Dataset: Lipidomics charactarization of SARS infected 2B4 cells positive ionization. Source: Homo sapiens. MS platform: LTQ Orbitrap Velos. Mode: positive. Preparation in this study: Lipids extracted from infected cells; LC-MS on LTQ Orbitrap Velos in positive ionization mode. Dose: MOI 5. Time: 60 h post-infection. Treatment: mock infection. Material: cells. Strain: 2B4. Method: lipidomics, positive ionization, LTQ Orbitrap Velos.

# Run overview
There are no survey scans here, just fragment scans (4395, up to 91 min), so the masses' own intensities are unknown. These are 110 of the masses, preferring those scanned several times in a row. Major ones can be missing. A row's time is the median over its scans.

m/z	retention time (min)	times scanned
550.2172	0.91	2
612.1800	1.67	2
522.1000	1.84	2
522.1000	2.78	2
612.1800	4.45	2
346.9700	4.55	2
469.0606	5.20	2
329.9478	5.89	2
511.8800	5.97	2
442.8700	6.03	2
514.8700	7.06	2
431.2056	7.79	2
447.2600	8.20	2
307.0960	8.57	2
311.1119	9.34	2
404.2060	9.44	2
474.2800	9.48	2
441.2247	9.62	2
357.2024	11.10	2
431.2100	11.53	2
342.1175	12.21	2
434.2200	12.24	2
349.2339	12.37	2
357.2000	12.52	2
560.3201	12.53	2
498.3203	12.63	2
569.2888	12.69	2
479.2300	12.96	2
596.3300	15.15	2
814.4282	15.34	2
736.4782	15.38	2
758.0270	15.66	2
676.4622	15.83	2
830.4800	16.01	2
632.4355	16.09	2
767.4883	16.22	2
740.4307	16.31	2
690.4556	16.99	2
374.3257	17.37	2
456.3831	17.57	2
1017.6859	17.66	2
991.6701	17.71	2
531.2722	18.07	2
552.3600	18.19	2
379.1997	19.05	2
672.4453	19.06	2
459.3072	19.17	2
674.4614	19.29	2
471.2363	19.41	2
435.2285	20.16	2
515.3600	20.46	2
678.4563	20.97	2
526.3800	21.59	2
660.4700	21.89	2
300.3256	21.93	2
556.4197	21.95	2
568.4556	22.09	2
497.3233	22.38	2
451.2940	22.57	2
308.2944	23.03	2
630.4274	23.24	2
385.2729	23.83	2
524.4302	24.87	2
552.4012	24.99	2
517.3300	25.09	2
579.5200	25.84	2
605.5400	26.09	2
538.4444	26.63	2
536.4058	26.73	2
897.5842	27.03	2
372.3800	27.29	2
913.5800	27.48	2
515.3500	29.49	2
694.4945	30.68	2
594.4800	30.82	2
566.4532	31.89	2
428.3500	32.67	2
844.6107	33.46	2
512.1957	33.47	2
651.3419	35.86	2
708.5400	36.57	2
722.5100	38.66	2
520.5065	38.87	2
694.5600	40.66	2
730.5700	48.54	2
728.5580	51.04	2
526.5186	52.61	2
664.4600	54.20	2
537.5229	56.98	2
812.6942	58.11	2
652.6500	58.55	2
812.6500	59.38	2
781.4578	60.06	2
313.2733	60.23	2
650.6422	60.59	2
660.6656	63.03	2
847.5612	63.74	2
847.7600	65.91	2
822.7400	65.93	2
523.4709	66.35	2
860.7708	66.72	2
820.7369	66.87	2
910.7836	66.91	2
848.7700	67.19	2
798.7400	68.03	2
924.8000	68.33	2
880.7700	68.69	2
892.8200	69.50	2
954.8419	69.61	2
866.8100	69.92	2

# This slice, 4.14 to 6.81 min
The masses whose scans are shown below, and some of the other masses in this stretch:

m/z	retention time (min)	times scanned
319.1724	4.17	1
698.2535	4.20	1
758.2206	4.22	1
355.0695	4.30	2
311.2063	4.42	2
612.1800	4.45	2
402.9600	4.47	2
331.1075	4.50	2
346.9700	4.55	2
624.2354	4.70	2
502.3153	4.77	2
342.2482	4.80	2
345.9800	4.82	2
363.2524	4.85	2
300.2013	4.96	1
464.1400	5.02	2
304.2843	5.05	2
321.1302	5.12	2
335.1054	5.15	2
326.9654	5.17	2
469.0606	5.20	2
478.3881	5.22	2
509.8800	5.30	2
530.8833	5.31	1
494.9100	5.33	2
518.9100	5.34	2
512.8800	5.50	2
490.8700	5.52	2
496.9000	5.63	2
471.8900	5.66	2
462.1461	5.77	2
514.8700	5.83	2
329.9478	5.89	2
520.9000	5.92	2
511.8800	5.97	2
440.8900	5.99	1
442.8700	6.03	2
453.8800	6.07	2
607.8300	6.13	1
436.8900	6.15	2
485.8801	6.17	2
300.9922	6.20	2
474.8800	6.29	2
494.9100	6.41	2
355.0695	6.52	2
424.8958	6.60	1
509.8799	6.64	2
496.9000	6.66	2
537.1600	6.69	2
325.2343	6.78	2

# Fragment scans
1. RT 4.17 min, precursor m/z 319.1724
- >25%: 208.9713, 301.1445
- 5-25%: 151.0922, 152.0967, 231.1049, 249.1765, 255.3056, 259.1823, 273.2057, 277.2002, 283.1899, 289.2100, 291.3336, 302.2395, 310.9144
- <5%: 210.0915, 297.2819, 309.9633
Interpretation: Best ion formula, uncertain: C13H28NaO7+. This ion alone may not settle the call. Some main peaks are unassigned, so the spectrum may be mixed.

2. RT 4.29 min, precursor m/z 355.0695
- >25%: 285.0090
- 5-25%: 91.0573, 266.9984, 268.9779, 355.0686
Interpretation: Likely siloxane background ion.

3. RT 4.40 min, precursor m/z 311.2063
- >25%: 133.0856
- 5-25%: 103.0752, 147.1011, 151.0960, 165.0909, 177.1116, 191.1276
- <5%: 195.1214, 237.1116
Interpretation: Likely formula C14H30O7 ([M+H]+, ion C14H31O7+). Class: Organooxygen compounds.
Possible structures for C14H30O7 [M+H]+ (probability):
- 0.24 COCCOCCOCCOCCOCCOCCOC
- 0.06 OCCCOCCOCCOCCOCCOCCCO
- 0.03 CC(O)COC(C)COCCOCCOCCOCCO (in silico)
- 0.03 CC(O)COCCOCCOCCOCCOCC(C)O (in silico)
- 0.64 other
Fragment ions:
- 191.1276: C9H19O4+ loss of C5H12O3
- 177.1116: C8H17O4+ loss of C6H14O3
- 165.0909: C10H13O2+
- 151.0960: C6H15O4+ loss of C8H16O3
- 147.1011: C7H15O3+ loss of C7H16O4
- 133.0856: C6H13O3+ loss of C8H18O4
- 103.0752: C5H11O2+

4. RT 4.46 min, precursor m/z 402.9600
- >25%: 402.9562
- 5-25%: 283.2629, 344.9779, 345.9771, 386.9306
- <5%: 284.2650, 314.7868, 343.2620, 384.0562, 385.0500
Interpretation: Likely inorganic or metal-containing ion. A better scan would help confirm this.

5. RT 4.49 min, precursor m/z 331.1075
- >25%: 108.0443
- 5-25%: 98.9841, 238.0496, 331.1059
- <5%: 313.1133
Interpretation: Likely formula C20H14N2O3 ([M+H]+, ion C20H15N2O3+).
Fragment ions:
- 331.1059: C20H15N2O3+ (precursor)
- 238.0496: C14H8NO3+ loss of C6H7N
- 108.0443: C6H6NO+

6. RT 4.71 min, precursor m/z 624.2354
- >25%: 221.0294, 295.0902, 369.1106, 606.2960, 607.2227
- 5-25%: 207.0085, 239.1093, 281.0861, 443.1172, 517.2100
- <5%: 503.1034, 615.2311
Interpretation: Likely siloxane background ion. A better scan would help confirm this.

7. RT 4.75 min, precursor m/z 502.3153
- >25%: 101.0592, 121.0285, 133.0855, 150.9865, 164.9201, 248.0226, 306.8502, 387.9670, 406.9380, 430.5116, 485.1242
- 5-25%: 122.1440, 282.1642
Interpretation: Best ion formula, uncertain: C29H44NO6+. A better scan would help confirm this.

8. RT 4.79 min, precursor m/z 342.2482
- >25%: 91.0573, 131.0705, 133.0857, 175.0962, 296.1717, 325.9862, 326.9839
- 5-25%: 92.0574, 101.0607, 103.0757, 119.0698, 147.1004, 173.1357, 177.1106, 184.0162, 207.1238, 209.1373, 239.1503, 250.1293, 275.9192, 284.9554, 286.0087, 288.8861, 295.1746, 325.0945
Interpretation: Small ions: 131.0705 C6H11O3+, 119.0698 C5H11O3+, 103.0757 C5H11O2+. No formula scored well. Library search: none.

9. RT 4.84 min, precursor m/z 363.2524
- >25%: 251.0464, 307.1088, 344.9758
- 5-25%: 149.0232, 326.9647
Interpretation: Best ion formula, uncertain: C22H35O4+. Some main peaks are unassigned, so the spectrum may be mixed.

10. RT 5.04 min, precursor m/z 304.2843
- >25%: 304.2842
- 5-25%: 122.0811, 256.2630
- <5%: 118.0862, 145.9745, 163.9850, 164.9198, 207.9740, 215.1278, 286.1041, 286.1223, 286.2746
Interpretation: [M+H]+ of C17H37NO3; a weak lead is N,N-bis(2-hydroxyethyl)tridecan-1-amine oxide, CCCCCCCCCCCCC[N+]([O-])(CCO)CCO or something close to it.
Possible structures for C17H37NO3 [M+H]+ (probability):
- 0.38 N,N-bis(2-hydroxyethyl)tridecan-1-amine oxide, CCCCCCCCCCCCC[N+]([O-])(CCO)CCO
- 0.62 other
Fragment ions:
- 304.2842: C17H38NO3+ (precursor)
- 286.2746: C17H36NO2+ loss of H2O
- 256.2630: C16H34NO+ loss of CH4O2
- 122.0811: C4H12NO3+ loss of C13H26
- 118.0862: C5H12NO2+ loss of C12H26O

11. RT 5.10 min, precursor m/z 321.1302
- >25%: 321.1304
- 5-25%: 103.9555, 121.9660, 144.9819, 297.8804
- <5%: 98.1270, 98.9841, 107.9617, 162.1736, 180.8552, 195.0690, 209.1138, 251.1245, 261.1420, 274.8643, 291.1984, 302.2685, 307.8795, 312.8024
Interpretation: Best ion formula, uncertain: C15H22NaO6+. A better scan would help confirm this.

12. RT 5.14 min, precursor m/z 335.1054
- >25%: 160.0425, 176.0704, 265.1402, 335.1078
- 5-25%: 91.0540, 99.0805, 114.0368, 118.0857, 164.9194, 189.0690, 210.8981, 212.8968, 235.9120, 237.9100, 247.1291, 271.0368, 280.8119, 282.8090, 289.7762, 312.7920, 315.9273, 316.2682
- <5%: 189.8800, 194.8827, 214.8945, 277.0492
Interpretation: [M+H]+ of C16H18N2O4S; a weak lead is Penicillin G, CC1(C)SC2C(NC(=O)Cc3ccccc3)C(=O)N2C1C(=O)O or something close to it.
Fragment ions:
- 335.1078: C16H19N2O4S+ (precursor)
- 176.0704: C10H10NO2+ loss of C6H9NO2S
- 160.0425: C6H10NO2S+ loss of C10H9NO2
- 118.0857: C5H12NO2+
- 114.0368: C5H8NS+
- 99.0805: C6H11O+
- 91.0540: C7H7+

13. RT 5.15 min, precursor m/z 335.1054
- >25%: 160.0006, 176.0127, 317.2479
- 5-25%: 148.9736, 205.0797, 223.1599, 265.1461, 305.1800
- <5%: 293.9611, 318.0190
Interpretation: Ion formula C16H19N2O4S+; adduct and structure open. A better scan would help confirm this. Some main peaks are unassigned, so the spectrum may be mixed.

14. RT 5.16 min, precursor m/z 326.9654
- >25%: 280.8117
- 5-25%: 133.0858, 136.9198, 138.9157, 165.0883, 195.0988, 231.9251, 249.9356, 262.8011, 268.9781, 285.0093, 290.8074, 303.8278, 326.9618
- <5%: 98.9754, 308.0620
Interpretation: Likely inorganic or metal-containing ion.

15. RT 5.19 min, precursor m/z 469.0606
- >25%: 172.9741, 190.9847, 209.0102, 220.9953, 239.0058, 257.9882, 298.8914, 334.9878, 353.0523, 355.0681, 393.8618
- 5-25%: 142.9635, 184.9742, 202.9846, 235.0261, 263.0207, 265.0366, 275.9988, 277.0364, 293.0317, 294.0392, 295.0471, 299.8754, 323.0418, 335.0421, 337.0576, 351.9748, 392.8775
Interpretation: Likely metal adduct ion.

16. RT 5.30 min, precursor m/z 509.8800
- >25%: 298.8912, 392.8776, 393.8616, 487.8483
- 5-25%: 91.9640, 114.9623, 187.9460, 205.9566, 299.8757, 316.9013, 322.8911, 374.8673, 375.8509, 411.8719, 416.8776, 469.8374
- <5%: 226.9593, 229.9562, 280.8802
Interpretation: Likely inorganic or metal-containing ion.

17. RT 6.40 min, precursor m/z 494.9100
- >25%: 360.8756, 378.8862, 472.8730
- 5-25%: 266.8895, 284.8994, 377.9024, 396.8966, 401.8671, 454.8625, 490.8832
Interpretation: Likely inorganic or metal-containing ion.

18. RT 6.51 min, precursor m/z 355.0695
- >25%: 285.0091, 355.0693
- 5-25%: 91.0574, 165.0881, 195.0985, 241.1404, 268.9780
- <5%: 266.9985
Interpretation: Likely siloxane background ion.

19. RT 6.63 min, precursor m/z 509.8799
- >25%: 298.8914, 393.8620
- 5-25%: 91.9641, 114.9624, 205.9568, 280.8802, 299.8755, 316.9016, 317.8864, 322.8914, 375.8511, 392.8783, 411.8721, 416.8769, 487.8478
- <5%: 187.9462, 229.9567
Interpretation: Likely inorganic or metal-containing ion.

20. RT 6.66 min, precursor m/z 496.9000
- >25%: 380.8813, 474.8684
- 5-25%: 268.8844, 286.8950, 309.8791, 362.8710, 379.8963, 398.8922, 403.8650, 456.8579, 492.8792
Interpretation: Likely inorganic or metal-containing ion.

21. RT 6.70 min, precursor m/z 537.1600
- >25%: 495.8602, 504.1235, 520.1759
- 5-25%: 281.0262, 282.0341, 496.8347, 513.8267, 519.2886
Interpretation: Likely siloxane background ion. A better scan would help confirm this.

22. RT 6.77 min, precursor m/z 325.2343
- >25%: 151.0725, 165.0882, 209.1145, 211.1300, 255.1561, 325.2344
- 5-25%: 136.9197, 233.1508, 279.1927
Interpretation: Formula candidates: C17H34NaO4+ 0.15. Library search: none.

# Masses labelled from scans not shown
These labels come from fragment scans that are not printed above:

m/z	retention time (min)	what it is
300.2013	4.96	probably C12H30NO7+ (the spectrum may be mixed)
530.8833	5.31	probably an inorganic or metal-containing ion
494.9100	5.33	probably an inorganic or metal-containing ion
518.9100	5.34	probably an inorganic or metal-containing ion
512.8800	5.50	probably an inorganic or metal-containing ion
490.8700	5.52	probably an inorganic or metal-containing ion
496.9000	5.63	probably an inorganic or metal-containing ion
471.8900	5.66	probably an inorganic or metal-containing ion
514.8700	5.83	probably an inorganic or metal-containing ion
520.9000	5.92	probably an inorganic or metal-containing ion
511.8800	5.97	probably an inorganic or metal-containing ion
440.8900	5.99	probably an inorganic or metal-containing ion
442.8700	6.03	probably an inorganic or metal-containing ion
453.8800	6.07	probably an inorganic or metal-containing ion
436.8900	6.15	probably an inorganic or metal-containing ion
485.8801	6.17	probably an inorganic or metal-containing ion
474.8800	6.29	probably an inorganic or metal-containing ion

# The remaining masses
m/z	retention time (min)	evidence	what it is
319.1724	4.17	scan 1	tentatively C13H28NaO7+ (the spectrum may be mixed)
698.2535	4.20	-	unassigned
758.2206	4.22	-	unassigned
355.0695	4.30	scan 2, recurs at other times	probably a siloxane background ion (perhaps background, or a peak's tail)
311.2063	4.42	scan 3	probably C14H30O7 [M+H]+
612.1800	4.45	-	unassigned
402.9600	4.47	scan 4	probably an inorganic or metal-containing ion
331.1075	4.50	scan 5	probably C20H14N2O3 [M+H]+
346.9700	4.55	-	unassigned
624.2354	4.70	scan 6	probably a siloxane background ion
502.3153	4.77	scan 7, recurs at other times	tentatively C29H44NO6+ (perhaps background, or a peak's tail)
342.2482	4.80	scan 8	unassigned
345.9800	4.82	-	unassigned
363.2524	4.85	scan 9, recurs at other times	tentatively C22H35O4+ (the spectrum may be mixed) (perhaps background, or a peak's tail)
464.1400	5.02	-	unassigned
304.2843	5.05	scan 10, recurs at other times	tentatively N,N-bis(2-hydroxyethyl)tridecan-1-amine oxide or an isomer, C17H37NO3 [M+H]+, usually a lab contaminant (perhaps background, or a peak's tail)
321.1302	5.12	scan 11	tentatively C15H22NaO6+
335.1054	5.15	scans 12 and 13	tentatively Penicillin G or an isomer, C16H18N2O4S [M+H]+
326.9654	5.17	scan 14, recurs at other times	probably an inorganic or metal-containing ion (perhaps background, or a peak's tail)
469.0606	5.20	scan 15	probably a metal adduct ion
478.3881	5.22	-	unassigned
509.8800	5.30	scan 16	probably an inorganic or metal-containing ion
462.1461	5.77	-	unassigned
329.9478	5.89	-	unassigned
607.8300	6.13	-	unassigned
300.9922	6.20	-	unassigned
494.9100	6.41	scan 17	probably an inorganic or metal-containing ion
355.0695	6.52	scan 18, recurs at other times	probably a siloxane background ion (perhaps background, or a peak's tail)
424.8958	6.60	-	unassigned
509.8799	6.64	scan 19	probably an inorganic or metal-containing ion
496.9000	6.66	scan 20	probably an inorganic or metal-containing ion
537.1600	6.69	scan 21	probably a siloxane background ion
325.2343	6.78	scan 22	unassigned